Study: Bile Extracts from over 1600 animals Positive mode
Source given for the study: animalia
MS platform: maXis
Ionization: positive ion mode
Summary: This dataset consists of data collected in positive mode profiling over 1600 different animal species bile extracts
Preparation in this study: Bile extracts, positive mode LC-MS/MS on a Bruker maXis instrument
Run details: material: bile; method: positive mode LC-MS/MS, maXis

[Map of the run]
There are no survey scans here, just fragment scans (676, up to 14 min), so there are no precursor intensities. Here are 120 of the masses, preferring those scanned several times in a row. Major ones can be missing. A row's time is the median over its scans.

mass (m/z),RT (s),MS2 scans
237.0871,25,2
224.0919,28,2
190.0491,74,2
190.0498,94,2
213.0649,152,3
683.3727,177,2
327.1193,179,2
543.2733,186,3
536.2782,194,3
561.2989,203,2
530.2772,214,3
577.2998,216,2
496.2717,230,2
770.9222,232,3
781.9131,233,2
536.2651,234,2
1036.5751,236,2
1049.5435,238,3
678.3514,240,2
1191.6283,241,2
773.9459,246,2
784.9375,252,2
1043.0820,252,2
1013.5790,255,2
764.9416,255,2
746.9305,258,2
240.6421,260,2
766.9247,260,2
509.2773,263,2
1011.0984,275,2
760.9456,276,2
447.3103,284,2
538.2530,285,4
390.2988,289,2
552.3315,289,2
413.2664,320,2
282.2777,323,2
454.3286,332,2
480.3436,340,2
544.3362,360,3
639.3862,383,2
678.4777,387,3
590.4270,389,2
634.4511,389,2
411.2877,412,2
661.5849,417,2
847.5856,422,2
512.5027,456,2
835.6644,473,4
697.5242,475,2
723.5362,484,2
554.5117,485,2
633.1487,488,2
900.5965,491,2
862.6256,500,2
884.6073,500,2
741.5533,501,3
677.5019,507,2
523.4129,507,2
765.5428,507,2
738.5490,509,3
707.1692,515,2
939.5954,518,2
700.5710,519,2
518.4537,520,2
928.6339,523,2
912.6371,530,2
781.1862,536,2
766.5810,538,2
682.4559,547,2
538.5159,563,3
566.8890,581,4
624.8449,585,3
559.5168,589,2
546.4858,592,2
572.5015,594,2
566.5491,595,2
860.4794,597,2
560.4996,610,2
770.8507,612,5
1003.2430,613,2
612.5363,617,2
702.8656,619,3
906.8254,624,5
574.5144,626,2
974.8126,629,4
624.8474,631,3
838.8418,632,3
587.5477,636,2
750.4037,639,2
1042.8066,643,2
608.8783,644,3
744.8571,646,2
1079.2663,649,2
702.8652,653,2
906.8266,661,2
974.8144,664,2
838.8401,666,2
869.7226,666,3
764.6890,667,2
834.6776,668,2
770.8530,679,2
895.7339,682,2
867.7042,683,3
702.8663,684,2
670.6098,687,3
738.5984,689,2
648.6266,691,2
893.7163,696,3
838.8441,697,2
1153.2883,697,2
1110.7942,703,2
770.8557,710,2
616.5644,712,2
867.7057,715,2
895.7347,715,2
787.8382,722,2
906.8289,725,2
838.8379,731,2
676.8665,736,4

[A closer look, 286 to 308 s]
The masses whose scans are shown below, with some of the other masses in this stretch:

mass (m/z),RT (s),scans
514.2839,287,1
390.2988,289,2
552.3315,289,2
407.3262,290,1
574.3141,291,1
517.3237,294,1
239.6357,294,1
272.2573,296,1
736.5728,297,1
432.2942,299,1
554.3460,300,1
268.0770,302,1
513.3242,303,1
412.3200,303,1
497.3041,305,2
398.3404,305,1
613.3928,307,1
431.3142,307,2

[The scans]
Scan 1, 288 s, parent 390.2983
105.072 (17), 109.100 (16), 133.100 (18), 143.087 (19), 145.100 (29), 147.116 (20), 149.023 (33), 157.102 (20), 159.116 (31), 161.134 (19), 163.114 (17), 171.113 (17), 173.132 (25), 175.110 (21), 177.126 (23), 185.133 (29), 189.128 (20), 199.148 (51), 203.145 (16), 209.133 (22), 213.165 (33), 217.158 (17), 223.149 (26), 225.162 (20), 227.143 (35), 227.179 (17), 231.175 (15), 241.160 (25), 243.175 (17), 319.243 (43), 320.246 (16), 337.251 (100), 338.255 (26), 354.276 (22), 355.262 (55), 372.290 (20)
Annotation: [M+H]+ of C24H39NO3; best candidate, uncertain: CC(CCC(N)=O)C1CCC2C3C(=O)CC4CC(O)CCC4(C)C3CCC12C. Confidence 0.54.
Structure candidates for C24H39NO3 [M+H]+, most likely first: CC(CCC(N)=O)C1CCC2C3C(=O)CC4CC(O)CCC4(C)C3CCC12C (0.54); other (0.46)
Assigned peaks: 109.100: C8H13+; 145.100: C11H13+; 147.116: C11H15+; 149.023: C8H5O3+; 159.116: C12H15+; 173.132: C13H17+; 177.126: C12H17O+; 199.148: C15H19+; 209.133: C16H17+; 217.158: C15H21O+; 227.179: C17H23+; 231.175: C16H23O+; 243.175: C17H23O+; 319.243: C24H31+; 337.251: C24H33O+ (loss of 2 H2O + NH3); 354.276: C24H36NO+ (loss of 2 H2O); 355.262: C24H35O2+ (loss of H2O + NH3); 372.290: C24H38NO2+ (loss of H2O)

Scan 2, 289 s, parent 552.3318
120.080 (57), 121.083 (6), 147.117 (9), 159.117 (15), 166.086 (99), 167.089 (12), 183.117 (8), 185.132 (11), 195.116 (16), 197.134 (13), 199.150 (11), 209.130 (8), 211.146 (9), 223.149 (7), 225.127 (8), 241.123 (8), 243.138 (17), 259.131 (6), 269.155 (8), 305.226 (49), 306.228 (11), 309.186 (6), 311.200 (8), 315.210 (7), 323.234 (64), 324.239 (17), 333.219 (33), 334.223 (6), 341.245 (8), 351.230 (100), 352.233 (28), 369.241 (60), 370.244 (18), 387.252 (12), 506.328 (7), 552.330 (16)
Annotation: Ion C33H46NO6+, likely [M+H]+ of C33H45NO6; structure open. Confidence 0.97.
Structure candidates for C33H45NO6 [M+H]+, most likely first: CC(CCC(=O)NC(Cc1ccccc1)C(=O)O)C1CCC2C3C(=O)CC4CC(O)CCC4(C)C3CC(=O)C12C (in silico) (0.20); other (0.80)
Assigned peaks: 120.080: C8H10N+; 147.117: C11H15+; 159.117: C12H15+; 166.086: C9H12NO2+; 183.117: C14H15+; 185.132: C14H17+; 195.116: C15H15+; 211.146: C16H19+; 225.127: C16H17O+; 243.138: C16H19O2+; 259.131: C16H19O3+; 305.226: C23H29+; 309.186: C21H25O2+; 311.200: C21H27O2+; 315.210: C24H27+; 323.234: C23H31O+; 333.219: C24H29O+; 341.245: C23H33O2+; 351.230: C24H31O2+; 369.241: C24H33O3+; 387.252: C24H35O4+; 506.328: C32H44NO4+ (loss of CH2O2); 552.330: C33H46NO6+ precursor

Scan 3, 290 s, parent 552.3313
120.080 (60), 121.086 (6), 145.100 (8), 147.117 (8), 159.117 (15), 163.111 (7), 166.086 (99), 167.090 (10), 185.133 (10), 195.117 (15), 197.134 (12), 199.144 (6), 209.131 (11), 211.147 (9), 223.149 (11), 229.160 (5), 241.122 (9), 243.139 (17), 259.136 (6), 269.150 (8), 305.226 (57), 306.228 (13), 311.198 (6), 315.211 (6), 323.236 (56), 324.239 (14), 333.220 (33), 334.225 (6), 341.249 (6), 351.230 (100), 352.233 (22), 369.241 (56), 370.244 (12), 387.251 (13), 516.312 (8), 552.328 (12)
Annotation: Ion C33H46NO6+, likely [M+H]+ of C33H45NO6; structure open. Confidence 0.98.
Structure candidates for C33H45NO6 [M+H]+, most likely first: CC(CCC(=O)NC(Cc1ccccc1)C(=O)O)C1CCC2C3C(=O)CC4CC(O)CCC4(C)C3CC(=O)C12C (in silico) (0.20); other (0.80)
Assigned peaks: 120.080: C8H10N+; 145.100: C11H13+; 147.117: C11H15+; 163.111: C11H15O+; 166.086: C9H12NO2+; 185.133: C14H17+; 195.117: C15H15+; 209.131: C16H17+; 211.147: C16H19+; 241.122: C16H17O2+; 305.226: C23H29+; 311.198: C21H27O2+; 315.211: C24H27+; 323.236: C23H31O+; 333.220: C24H29O+; 351.230: C24H31O2+; 369.241: C24H33O3+; 387.251: C24H35O4+; 516.312: C33H42NO4+ (loss of 2 H2O); 552.328: C33H46NO6+ precursor

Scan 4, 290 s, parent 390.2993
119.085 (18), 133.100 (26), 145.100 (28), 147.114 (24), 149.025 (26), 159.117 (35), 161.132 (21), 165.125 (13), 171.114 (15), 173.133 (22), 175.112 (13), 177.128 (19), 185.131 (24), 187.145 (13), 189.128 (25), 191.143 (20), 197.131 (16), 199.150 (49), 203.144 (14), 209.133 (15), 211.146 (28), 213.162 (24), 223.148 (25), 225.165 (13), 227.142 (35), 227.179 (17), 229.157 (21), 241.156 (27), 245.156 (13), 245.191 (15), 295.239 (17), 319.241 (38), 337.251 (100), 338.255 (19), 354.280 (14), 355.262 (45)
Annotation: [M+H]+ of C24H39NO3; best candidate, uncertain: CC(CCC(N)=O)C1CCC2C3C(=O)CC4CC(O)CCC4(C)C3CCC12C. Confidence 0.54. Class: Steroids and steroid derivatives.
Structure candidates for C24H39NO3 [M+H]+, most likely first: CC(CCC(N)=O)C1CCC2C3C(=O)CC4CC(O)CCC4(C)C3CCC12C (0.54); other (0.46)
Assigned peaks: 119.085: C9H11+; 133.100: C10H13+; 145.100: C11H13+; 159.117: C12H15+; 161.132: C12H17+; 173.133: C13H17+; 175.112: C12H15O+; 185.131: C14H17+; 189.128: C13H17O+; 191.143: C13H19O+; 197.131: C15H17+; 209.133: C16H17+; 211.146: C16H19+; 213.162: C16H21+; 227.179: C17H23+; 229.157: C16H21O+; 245.191: C17H25O+; 295.239: C22H31+; 319.241: C24H31+; 337.251: C24H33O+ (loss of 2 H2O + NH3); 354.280: C24H36NO+ (loss of 2 H2O); 355.262: C24H35O2+ (loss of H2O + NH3)

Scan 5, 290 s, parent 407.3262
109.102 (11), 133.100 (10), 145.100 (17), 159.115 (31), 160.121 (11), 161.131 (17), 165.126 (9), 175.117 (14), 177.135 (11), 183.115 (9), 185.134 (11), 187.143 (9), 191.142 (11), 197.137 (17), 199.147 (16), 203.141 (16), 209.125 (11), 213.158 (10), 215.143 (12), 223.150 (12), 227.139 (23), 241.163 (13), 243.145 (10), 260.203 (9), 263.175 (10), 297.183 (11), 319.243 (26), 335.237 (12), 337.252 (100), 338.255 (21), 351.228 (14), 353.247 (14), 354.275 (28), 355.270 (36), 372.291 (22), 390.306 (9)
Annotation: Appears at about the same time as scan 1, and together they fit one molecule, C24H39NO3, as [M+H]+ there and [M+NH4]+ here. The ion is then C24H43N2O3+.

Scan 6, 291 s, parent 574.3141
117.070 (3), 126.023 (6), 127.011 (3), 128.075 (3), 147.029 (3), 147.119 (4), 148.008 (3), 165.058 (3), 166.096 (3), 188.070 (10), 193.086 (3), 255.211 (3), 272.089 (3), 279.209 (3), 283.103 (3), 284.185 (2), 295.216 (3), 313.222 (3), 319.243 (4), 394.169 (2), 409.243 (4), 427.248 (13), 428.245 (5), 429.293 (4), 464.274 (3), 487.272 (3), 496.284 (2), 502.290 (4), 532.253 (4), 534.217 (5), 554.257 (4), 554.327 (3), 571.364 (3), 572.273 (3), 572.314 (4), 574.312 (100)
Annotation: Elutes with scan 2, and together they fit one molecule, C33H45NO6, as [M+H]+ there and [M+Na]+ here. Without that clue: Low-mass fragments fit 166.096 C8H12N3O+, 117.070 C9H9+. Candidate ion formulas, none certain: C28H49NO9P+ 0.16. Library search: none.

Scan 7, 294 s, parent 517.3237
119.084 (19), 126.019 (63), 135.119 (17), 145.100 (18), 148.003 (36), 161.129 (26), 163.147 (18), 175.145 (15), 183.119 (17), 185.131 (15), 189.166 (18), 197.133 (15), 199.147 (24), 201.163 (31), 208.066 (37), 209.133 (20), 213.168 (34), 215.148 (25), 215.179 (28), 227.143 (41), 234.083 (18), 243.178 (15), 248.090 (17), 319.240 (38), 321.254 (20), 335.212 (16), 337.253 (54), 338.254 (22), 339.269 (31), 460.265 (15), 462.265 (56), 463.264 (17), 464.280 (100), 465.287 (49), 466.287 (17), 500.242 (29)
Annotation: Low-mass fragments fit 163.147 C12H19+, 145.100 C11H13+. Formula: undetermined. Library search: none.

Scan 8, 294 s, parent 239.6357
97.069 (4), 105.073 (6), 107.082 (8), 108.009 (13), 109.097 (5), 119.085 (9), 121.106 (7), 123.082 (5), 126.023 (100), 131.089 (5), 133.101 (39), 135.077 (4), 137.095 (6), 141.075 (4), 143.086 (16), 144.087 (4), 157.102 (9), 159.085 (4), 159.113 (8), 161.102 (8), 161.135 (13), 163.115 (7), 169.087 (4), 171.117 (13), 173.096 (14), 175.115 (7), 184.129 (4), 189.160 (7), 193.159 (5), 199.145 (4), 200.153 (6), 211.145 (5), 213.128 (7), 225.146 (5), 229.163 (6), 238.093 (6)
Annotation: Formula: undetermined. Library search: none.

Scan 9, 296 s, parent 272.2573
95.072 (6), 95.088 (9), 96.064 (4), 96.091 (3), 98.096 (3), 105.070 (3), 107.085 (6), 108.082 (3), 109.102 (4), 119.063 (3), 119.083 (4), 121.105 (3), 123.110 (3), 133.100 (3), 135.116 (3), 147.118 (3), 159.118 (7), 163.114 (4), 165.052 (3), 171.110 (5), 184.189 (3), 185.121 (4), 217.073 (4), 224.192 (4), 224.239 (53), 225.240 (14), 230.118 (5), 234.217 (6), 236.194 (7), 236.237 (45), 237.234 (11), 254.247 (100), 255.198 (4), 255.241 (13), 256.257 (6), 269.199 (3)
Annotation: Ion C16H34NO2+, likely [M+H]+ of C16H33NO2; structure open. A better scan would help confirm this. Confidence 0.71.
Assigned peaks: 107.085: C8H11+; 236.237: C16H30N+ (loss of 2 H2O); 254.247: C16H32NO+ (loss of H2O)

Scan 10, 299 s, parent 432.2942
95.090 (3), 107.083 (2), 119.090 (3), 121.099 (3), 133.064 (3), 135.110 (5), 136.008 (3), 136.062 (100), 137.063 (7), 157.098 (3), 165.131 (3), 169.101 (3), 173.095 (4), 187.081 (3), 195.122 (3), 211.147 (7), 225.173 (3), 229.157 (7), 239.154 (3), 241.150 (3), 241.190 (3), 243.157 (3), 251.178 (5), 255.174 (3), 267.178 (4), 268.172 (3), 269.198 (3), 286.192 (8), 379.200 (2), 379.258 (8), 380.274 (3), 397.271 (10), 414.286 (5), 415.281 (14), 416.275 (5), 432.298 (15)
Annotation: Ion C23H38N5O3+, likely [M+H]+ of C23H37N5O3; structure open. A better scan would help confirm this. Confidence 0.80.
Structure candidates for C23H37N5O3 [M+H]+, most likely first: O=C(O)CCCCCCCCCCCCCCCCC(=O)Nc1ncnc2nc[nH]c12 (in silico) (0.11); other (0.89)
Assigned peaks: 136.062: C5H6N5+; 211.147: C16H19+; 229.157: C16H21O+; 251.178: C19H23+; 414.286: C23H36N5O2+ (loss of H2O); 432.298: C23H38N5O3+ precursor

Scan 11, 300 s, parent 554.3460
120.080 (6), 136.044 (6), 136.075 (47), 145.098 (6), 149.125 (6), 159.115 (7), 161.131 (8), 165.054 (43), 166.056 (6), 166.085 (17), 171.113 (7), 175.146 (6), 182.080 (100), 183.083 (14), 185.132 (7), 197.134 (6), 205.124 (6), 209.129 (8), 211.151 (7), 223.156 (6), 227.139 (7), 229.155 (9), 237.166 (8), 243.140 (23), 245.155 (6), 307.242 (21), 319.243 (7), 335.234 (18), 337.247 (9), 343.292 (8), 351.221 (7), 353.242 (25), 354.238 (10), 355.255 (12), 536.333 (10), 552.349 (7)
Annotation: The ion is C33H48NO6+. Confidence 0.97. Class: Steroids and steroid derivatives.
Assigned peaks: 120.080: C8H10N+; 136.075: C8H10NO+; 165.054: C9H9O3+; 166.085: C9H12NO2+; 175.146: C13H19+; 182.080: C9H12NO3+; 185.132: C14H17+; 307.242: C23H31+; 335.234: C24H31O+; 536.333: C33H46NO5+ (loss of H2O)

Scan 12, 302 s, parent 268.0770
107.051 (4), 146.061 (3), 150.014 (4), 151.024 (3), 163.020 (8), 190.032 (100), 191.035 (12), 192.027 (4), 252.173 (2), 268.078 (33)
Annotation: Ion C16H14NOS+, likely [M+H]+ of C16H13NOS; structure open. Confidence 0.86.
Structure candidates for C16H13NOS [M+H]+, most likely first: Oc1ccc(-c2csc(Cc3ccccc3)n2)cc1 (in silico) (0.12); Oc1ccc(-c2cnc(Cc3ccccc3)s2)cc1 (in silico) (0.03); other (0.85)
Assigned peaks: 163.020: C9H7OS+; 190.032: C10H8NOS+ (loss of C6H6); 268.078: C16H14NOS+ precursor

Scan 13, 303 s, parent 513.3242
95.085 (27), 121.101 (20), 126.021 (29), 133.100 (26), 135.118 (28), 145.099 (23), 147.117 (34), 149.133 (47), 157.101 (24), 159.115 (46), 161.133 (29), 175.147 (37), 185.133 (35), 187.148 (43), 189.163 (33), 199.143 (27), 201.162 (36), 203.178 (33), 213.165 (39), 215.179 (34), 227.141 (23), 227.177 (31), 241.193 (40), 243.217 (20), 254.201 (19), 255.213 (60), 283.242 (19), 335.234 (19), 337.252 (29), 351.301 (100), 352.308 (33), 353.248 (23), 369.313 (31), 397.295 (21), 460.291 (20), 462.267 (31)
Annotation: Low-mass fragments fit 161.133 C12H17+, 157.101 C12H13+, 149.133 C11H17+, 147.117 C11H15+, 133.100 C10H13+, 121.101 C9H13+, 95.085 C7H11+. Formula: undetermined. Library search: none.

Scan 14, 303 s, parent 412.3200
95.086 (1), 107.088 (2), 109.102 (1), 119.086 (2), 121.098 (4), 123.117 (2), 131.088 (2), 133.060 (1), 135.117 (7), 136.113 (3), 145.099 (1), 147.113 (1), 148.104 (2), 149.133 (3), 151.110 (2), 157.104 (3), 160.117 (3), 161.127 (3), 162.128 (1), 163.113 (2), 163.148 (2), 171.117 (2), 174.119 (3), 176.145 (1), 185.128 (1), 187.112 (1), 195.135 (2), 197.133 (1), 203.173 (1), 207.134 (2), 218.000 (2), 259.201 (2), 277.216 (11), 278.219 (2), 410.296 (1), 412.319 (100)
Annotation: Tentative composition C27H42NO2+.

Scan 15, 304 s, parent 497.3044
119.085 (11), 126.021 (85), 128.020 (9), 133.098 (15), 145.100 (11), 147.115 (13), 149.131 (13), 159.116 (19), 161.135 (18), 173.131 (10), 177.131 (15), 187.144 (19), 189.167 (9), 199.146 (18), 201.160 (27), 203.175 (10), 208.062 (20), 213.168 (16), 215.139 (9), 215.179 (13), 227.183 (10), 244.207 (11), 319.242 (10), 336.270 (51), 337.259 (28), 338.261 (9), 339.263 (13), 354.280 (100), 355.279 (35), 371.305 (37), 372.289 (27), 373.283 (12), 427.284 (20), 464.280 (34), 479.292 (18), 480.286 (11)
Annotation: Tentative composition C26H45N2O5S+. Confidence 0.78.
Assigned peaks: 119.085: C9H11+; 126.021: C2H8NO3S+; 145.100: C11H13+; 147.115: C11H15+; 149.131: C11H17+; 159.116: C12H15+; 161.135: C9H21S+; 173.131: C13H17+; 177.131: C9H21OS+; 187.144: C9H19N2O2+; 189.167: C11H25S+; 201.160: C10H21N2O2+; 203.175: C10H23N2O2+; 208.062: C7H14NO4S+; 215.139: C10H19N2O3+; 215.179: C16H23+; 227.183: C14H27S+; 244.207: C14H30NS+; 337.259: C20H35NO3+•; 339.263: C19H35N2O3+; 355.279: C20H39N2OS+; 373.283: C23H37N2O2+; 427.284: C24H43O4S+ (loss of C2H2N2O); 479.292: C26H43N2O4S+ (loss of H2O)

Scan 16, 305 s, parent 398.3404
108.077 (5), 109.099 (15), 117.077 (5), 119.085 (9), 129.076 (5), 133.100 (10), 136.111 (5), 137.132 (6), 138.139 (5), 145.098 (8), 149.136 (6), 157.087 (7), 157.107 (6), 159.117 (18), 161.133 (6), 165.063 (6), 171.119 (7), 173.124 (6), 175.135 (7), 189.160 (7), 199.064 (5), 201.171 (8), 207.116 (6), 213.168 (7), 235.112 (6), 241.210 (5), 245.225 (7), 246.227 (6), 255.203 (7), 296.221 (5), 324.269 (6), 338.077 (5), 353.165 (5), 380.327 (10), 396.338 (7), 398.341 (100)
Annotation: The ion is C27H44NO+.

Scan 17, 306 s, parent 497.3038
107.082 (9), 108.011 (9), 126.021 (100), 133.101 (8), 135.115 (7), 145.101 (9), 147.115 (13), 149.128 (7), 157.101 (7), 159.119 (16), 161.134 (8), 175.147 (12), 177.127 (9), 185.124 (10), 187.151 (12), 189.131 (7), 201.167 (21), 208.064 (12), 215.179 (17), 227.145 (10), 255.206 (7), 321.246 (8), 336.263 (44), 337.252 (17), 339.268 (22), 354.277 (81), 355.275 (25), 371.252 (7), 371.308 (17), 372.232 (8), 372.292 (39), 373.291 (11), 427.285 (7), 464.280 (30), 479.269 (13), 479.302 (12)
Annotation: The ion is C26H45N2O5S+. Confidence 0.96.
Assigned peaks: 107.082: C3H11N2O2+; 108.011: C2H6NO2S+; 126.021: C2H8NO3S+; 133.101: C10H13+; 135.115: C10H15+; 145.101: C11H13+; 147.115: C11H15+; 149.128: C6H17N2O2+; 157.101: C12H13+; 159.119: C9H19S+; 175.147: C13H19+; 177.127: C12H17O+; 187.151: C11H23S+; 189.131: C10H21OS+; 201.167: C12H25S+; 208.064: C7H14NO4S+; 215.179: C16H23+; 227.145: C13H23OS+; 255.206: C14H27N2O2+; 321.246: C17H37O3S+; 354.277: C24H36NO+; 372.232: C23H34NOS+; 372.292: C21H42NO2S+; 373.291: C25H41S+; 427.285: C24H43O4S+ (loss of C2H2N2O); 479.269: C26H41NO5S+•

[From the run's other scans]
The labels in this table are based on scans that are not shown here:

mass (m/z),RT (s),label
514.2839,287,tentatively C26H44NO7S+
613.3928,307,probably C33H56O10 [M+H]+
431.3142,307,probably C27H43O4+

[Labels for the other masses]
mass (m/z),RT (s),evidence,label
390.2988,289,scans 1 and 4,"tentatively CC(CCC(N)=O)C1CCC2C3C(=O)CC4CC(O)CCC4(C)C3CCC12C, C24H39NO3 [M+H]+"
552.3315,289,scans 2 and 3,probably C33H45NO6 [M+H]+
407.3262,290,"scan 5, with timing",probably [M+NH4]+ of the molecule that gives 390.2988 (C24H39NO3)
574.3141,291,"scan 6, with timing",probably [M+Na]+ of the molecule that gives 552.3315 (C33H45NO6)
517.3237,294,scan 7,unknown
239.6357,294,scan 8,unknown
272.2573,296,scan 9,probably C16H33NO2 [M+H]+
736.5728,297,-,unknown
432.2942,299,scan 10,probably C23H37N5O3 [M+H]+
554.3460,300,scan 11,C33H48NO6+
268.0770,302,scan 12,probably C16H13NOS [M+H]+
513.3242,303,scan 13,unknown
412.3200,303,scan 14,tentatively C27H42NO2+
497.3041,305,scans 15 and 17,tentatively C26H45N2O5S+
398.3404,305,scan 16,probably C27H44NO+

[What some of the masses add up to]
- At 289 s, 2 masses probably come from one molecule, tentatively CC(CCC(N)=O)C1CCC2C3C(=O)CC4CC(O)CCC4(C)C3CCC12C (C24H39NO3): 390.2988 [M+H]+ and 407.3262 [M+NH4]+.
- At 289 s, 2 masses probably come from one molecule, C33H45NO6: 552.3315 [M+H]+ and 574.3141 [M+Na]+.